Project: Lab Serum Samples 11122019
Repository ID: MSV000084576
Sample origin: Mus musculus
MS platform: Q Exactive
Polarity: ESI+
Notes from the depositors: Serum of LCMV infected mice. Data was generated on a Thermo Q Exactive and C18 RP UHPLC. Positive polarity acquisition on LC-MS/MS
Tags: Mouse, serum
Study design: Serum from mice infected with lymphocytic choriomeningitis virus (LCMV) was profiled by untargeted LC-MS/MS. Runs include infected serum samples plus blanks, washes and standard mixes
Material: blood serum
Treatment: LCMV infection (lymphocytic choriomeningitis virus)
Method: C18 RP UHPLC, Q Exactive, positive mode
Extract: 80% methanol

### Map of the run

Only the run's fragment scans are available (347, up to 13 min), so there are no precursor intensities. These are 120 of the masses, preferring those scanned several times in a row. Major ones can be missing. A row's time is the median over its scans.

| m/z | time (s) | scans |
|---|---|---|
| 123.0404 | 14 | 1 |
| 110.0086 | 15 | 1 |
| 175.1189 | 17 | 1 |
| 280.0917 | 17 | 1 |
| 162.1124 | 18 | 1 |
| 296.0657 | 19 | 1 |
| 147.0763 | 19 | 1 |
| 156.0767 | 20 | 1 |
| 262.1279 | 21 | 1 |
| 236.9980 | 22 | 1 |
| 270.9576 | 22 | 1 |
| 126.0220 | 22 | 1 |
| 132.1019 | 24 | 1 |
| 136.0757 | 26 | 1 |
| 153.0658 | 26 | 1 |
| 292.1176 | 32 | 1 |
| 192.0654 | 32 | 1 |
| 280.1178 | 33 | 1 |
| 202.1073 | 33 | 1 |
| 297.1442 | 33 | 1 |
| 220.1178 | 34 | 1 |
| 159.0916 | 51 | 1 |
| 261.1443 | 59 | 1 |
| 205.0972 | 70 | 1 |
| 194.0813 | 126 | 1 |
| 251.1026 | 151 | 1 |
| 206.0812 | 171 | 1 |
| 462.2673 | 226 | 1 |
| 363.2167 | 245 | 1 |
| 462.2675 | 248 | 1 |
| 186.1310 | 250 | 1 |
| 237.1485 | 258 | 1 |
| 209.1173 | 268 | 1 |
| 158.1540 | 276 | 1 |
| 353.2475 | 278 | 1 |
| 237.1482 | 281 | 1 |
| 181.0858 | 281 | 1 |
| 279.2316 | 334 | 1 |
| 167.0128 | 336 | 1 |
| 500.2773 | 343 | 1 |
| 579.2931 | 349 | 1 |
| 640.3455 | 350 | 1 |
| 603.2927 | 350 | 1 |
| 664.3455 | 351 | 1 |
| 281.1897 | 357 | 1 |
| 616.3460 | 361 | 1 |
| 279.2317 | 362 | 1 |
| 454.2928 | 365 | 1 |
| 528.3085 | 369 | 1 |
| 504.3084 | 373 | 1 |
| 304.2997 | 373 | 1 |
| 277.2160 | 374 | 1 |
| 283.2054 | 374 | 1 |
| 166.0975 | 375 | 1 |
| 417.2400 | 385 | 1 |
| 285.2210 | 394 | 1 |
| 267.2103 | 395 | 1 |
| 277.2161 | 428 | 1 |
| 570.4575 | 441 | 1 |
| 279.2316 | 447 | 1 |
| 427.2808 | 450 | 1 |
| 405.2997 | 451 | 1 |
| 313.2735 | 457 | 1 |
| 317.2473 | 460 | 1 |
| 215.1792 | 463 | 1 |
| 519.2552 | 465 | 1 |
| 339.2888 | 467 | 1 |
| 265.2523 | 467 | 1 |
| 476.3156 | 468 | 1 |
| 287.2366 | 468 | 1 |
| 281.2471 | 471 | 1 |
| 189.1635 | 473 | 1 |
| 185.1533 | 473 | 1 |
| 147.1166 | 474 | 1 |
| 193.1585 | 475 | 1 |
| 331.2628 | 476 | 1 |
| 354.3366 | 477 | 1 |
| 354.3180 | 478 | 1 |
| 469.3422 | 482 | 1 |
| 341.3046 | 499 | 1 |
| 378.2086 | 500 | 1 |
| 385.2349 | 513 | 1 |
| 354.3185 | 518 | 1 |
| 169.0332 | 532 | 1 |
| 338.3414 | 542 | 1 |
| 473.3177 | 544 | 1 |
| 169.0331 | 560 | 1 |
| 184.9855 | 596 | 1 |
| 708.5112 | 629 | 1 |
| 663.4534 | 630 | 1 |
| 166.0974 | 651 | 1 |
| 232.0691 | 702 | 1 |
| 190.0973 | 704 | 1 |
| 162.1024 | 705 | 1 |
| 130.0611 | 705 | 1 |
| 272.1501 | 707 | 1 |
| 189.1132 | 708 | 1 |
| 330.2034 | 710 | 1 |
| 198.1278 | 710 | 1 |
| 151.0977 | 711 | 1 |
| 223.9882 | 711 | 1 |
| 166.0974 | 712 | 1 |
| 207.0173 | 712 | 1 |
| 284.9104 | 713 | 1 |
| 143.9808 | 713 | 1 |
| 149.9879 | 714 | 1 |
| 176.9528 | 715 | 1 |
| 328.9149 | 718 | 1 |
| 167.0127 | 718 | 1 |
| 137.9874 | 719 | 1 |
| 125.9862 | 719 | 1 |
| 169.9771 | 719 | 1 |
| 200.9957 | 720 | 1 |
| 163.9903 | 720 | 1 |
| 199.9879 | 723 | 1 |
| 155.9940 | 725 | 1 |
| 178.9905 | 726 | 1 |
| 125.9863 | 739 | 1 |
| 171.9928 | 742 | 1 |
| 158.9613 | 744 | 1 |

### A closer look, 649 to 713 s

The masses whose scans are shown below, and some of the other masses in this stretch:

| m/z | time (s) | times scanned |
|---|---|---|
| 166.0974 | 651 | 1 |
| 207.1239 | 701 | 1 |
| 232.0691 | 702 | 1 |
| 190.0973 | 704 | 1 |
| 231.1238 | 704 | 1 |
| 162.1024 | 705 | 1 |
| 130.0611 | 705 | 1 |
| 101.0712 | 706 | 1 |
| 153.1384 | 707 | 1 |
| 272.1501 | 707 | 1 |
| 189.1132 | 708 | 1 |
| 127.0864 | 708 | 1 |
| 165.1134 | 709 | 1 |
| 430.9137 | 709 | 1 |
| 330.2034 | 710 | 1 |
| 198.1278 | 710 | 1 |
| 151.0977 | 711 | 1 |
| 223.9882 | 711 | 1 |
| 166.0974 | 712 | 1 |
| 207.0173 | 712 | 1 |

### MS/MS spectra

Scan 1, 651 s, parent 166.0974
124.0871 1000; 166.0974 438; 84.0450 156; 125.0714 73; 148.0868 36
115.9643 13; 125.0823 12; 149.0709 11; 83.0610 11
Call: Ion C8H12N3O+, likely [M+H]+ of C8H11N3O; structure open. Confidence 0.98. Likely class: Organonitrogen compounds.
Fragment ions: 166.0974 precursor; 125.0714 C6H9N2O+ loss of C2H3N; 124.0871 C6H10N3+ loss of C2H2O; 84.0450 C4H6NO+ loss of C4H6N2
Possible structures for C8H11N3O [M+H]+ (probability): N-(4,6-dimethylpyrimidin-2-yl)acetamide, CC(=O)Nc1nc(C)cc(C)n1 (5%); N-(2,5-dimethylpyrimidin-4-yl)acetamide, CC(=O)Nc1nc(C)ncc1C (in silico) (5%); none of these (90%)

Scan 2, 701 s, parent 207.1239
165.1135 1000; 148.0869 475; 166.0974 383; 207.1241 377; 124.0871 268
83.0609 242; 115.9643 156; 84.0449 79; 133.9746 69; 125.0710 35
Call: Composition C10H15N4O+; not identified further. Confidence 0.95.
Fragment ions: 207.1241 precursor; 166.0974 C8H12N3O+ loss of C2H3N; 165.1135 C8H13N4+ loss of C2H2O; 148.0869 C8H10N3+ loss of C2H5NO; 124.0871 C6H10N3+ loss of C4H5NO; 84.0449 C4H6NO+ loss of C6H9N3; 83.0609 C4H7N2+ loss of C6H8N2O

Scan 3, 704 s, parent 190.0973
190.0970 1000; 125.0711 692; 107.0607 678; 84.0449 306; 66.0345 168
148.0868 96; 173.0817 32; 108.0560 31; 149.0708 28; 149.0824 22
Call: Composition C10H12N3O+; not identified further. Confidence 0.99.
Fragment ions: 190.0970 precursor; 149.0708 C8H9N2O+ loss of C2H3N; 148.0868 C8H10N3+ loss of C2H2O; 125.0711 C6H9N2O+ loss of C4H3N; 108.0560 C5H6N3+ loss of C5H6O; 107.0607 C6H7N2+ loss of C4H5NO; 84.0449 C4H6NO+ loss of C6H6N2; 66.0345 C4H4N+ loss of C6H8N2O

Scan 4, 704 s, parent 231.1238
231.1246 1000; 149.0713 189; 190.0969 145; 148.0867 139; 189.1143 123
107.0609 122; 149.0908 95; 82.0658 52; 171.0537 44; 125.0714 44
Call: Composition C12H15N4O+; not identified further. Confidence 1.00.
Fragment ions: 231.1246 precursor; 190.0969 C10H12N3O+ loss of C2H3N; 189.1143 C10H13N4+ loss of C2H2O; 149.0713 C8H9N2O+ loss of C4H6N2; 148.0867 C8H10N3+ loss of C4H5NO; 125.0714 C6H9N2O+ loss of C6H6N2; 107.0609 C6H7N2+ loss of C6H8N2O; 82.0658 C5H8N+ loss of C7H7N3O

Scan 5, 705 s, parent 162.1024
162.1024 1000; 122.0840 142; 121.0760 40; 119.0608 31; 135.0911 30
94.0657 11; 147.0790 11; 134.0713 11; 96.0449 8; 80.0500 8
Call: Ion C9H12N3+, likely [M+H]+ of C9H11N3; structure open. Confidence 0.71.
Fragment ions: 162.1024 precursor; 135.0911 C8H11N2+ loss of HCN; 134.0713 C7H8N3+ loss of C2H4; 122.0840 C7H10N2+•; 121.0760 C7H9N2+ loss of C2H3N; 119.0608 C7H7N2+ loss of C2H5N; 94.0657 C6H8N+ loss of C3H4N2; 80.0500 C5H6N+ loss of C4H6N2

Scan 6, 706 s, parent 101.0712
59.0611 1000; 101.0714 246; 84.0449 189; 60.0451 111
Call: Composition C4H9N2O+; not identified further. Confidence 0.94.
Fragment ions: 101.0714 precursor; 84.0449 C4H6NO+ loss of NH3; 60.0451 C2H6NO+ loss of C2H3N; 59.0611 C2H7N2+ loss of C2H2O
Possible structures for C4H8N2O [M+H]+ (probability): N-(1-hydroxyethenyl)-N'-methylmethanimidamide, C=C(O)NC=NC (5%); N-(1-aminoethylidene)acetamide, CC(=O)N=C(C)N (3%); 2-amino-1-methylazetidin-3-one, CN1CC(=O)C1N (3%); none of these (89%)

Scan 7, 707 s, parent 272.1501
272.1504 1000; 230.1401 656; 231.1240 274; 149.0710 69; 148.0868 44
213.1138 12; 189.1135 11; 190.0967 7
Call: Composition C14H18N5O+; not identified further. Another ion of the same compound would help confirm this. Confidence 0.92.
Fragment ions: 272.1504 precursor; 231.1240 C12H15N4O+ loss of C2H3N; 230.1401 C12H16N5+ loss of C2H2O; 149.0710 C8H9N2O+ loss of C6H9N3; 148.0868 C8H10N3+ loss of C6H8N2O

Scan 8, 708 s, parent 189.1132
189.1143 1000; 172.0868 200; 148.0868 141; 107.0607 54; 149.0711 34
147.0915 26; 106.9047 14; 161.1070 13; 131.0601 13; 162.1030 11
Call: Composition C10H13N4+; not identified further. Confidence 1.00.
Fragment ions: 189.1143 precursor; 172.0868 C10H10N3+ loss of NH3; 162.1030 C9H12N3+ loss of HCN; 148.0868 C8H10N3+ loss of C2H3N; 147.0915 C9H11N2+ loss of CH2N2; 131.0601 C8H7N2+ loss of C2H6N2; 107.0607 C6H7N2+ loss of C4H6N2

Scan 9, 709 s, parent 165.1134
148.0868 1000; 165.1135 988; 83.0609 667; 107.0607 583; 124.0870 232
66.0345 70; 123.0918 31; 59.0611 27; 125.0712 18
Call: Composition C8H13N4+; not identified further. Confidence 1.00.
Fragment ions: 165.1135 precursor; 148.0868 C8H10N3+ loss of NH3; 124.0870 C6H10N3+ loss of C2H3N; 107.0607 C6H7N2+ loss of C2H6N2; 83.0609 C4H7N2+ loss of C4H6N2; 66.0345 C4H4N+ loss of C4H9N3

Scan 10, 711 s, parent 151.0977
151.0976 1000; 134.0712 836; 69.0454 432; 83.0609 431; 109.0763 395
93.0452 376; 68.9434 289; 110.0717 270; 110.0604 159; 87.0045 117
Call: Composition C7H11N4+; not identified further. Confidence 0.99.
Fragment ions: 151.0976 precursor; 134.0712 C7H8N3+ loss of NH3; 110.0717 C5H8N3+ loss of C2H3N; 109.0763 C6H9N2+ loss of CH2N2; 93.0452 C5H5N2+ loss of C2H6N2; 83.0609 C4H7N2+ loss of C3H4N2; 69.0454 C3H5N2+ loss of C4H6N2

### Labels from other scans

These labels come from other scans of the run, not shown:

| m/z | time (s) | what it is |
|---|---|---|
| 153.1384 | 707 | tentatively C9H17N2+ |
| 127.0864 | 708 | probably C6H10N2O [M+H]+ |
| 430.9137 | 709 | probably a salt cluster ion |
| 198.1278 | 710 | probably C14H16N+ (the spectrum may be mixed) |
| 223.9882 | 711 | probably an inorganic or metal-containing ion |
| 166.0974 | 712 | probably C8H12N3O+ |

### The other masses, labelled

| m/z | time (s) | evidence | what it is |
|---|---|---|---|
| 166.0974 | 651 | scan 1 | probably C8H11N3O [M+H]+ |
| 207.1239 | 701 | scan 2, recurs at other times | C10H15N4O+ (perhaps background, or a peak's tail) |
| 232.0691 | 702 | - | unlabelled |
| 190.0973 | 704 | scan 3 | C10H12N3O+ |
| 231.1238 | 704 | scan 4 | C12H15N4O+ |
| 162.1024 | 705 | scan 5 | probably C9H11N3 [M+H]+ |
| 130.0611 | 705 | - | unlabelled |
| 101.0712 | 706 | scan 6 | C4H9N2O+ |
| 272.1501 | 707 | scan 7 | probably C14H18N5O+ |
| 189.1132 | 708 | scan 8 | C10H13N4+ |
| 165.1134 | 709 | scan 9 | C8H13N4+ |
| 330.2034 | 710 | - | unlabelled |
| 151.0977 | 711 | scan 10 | C7H11N4+ |
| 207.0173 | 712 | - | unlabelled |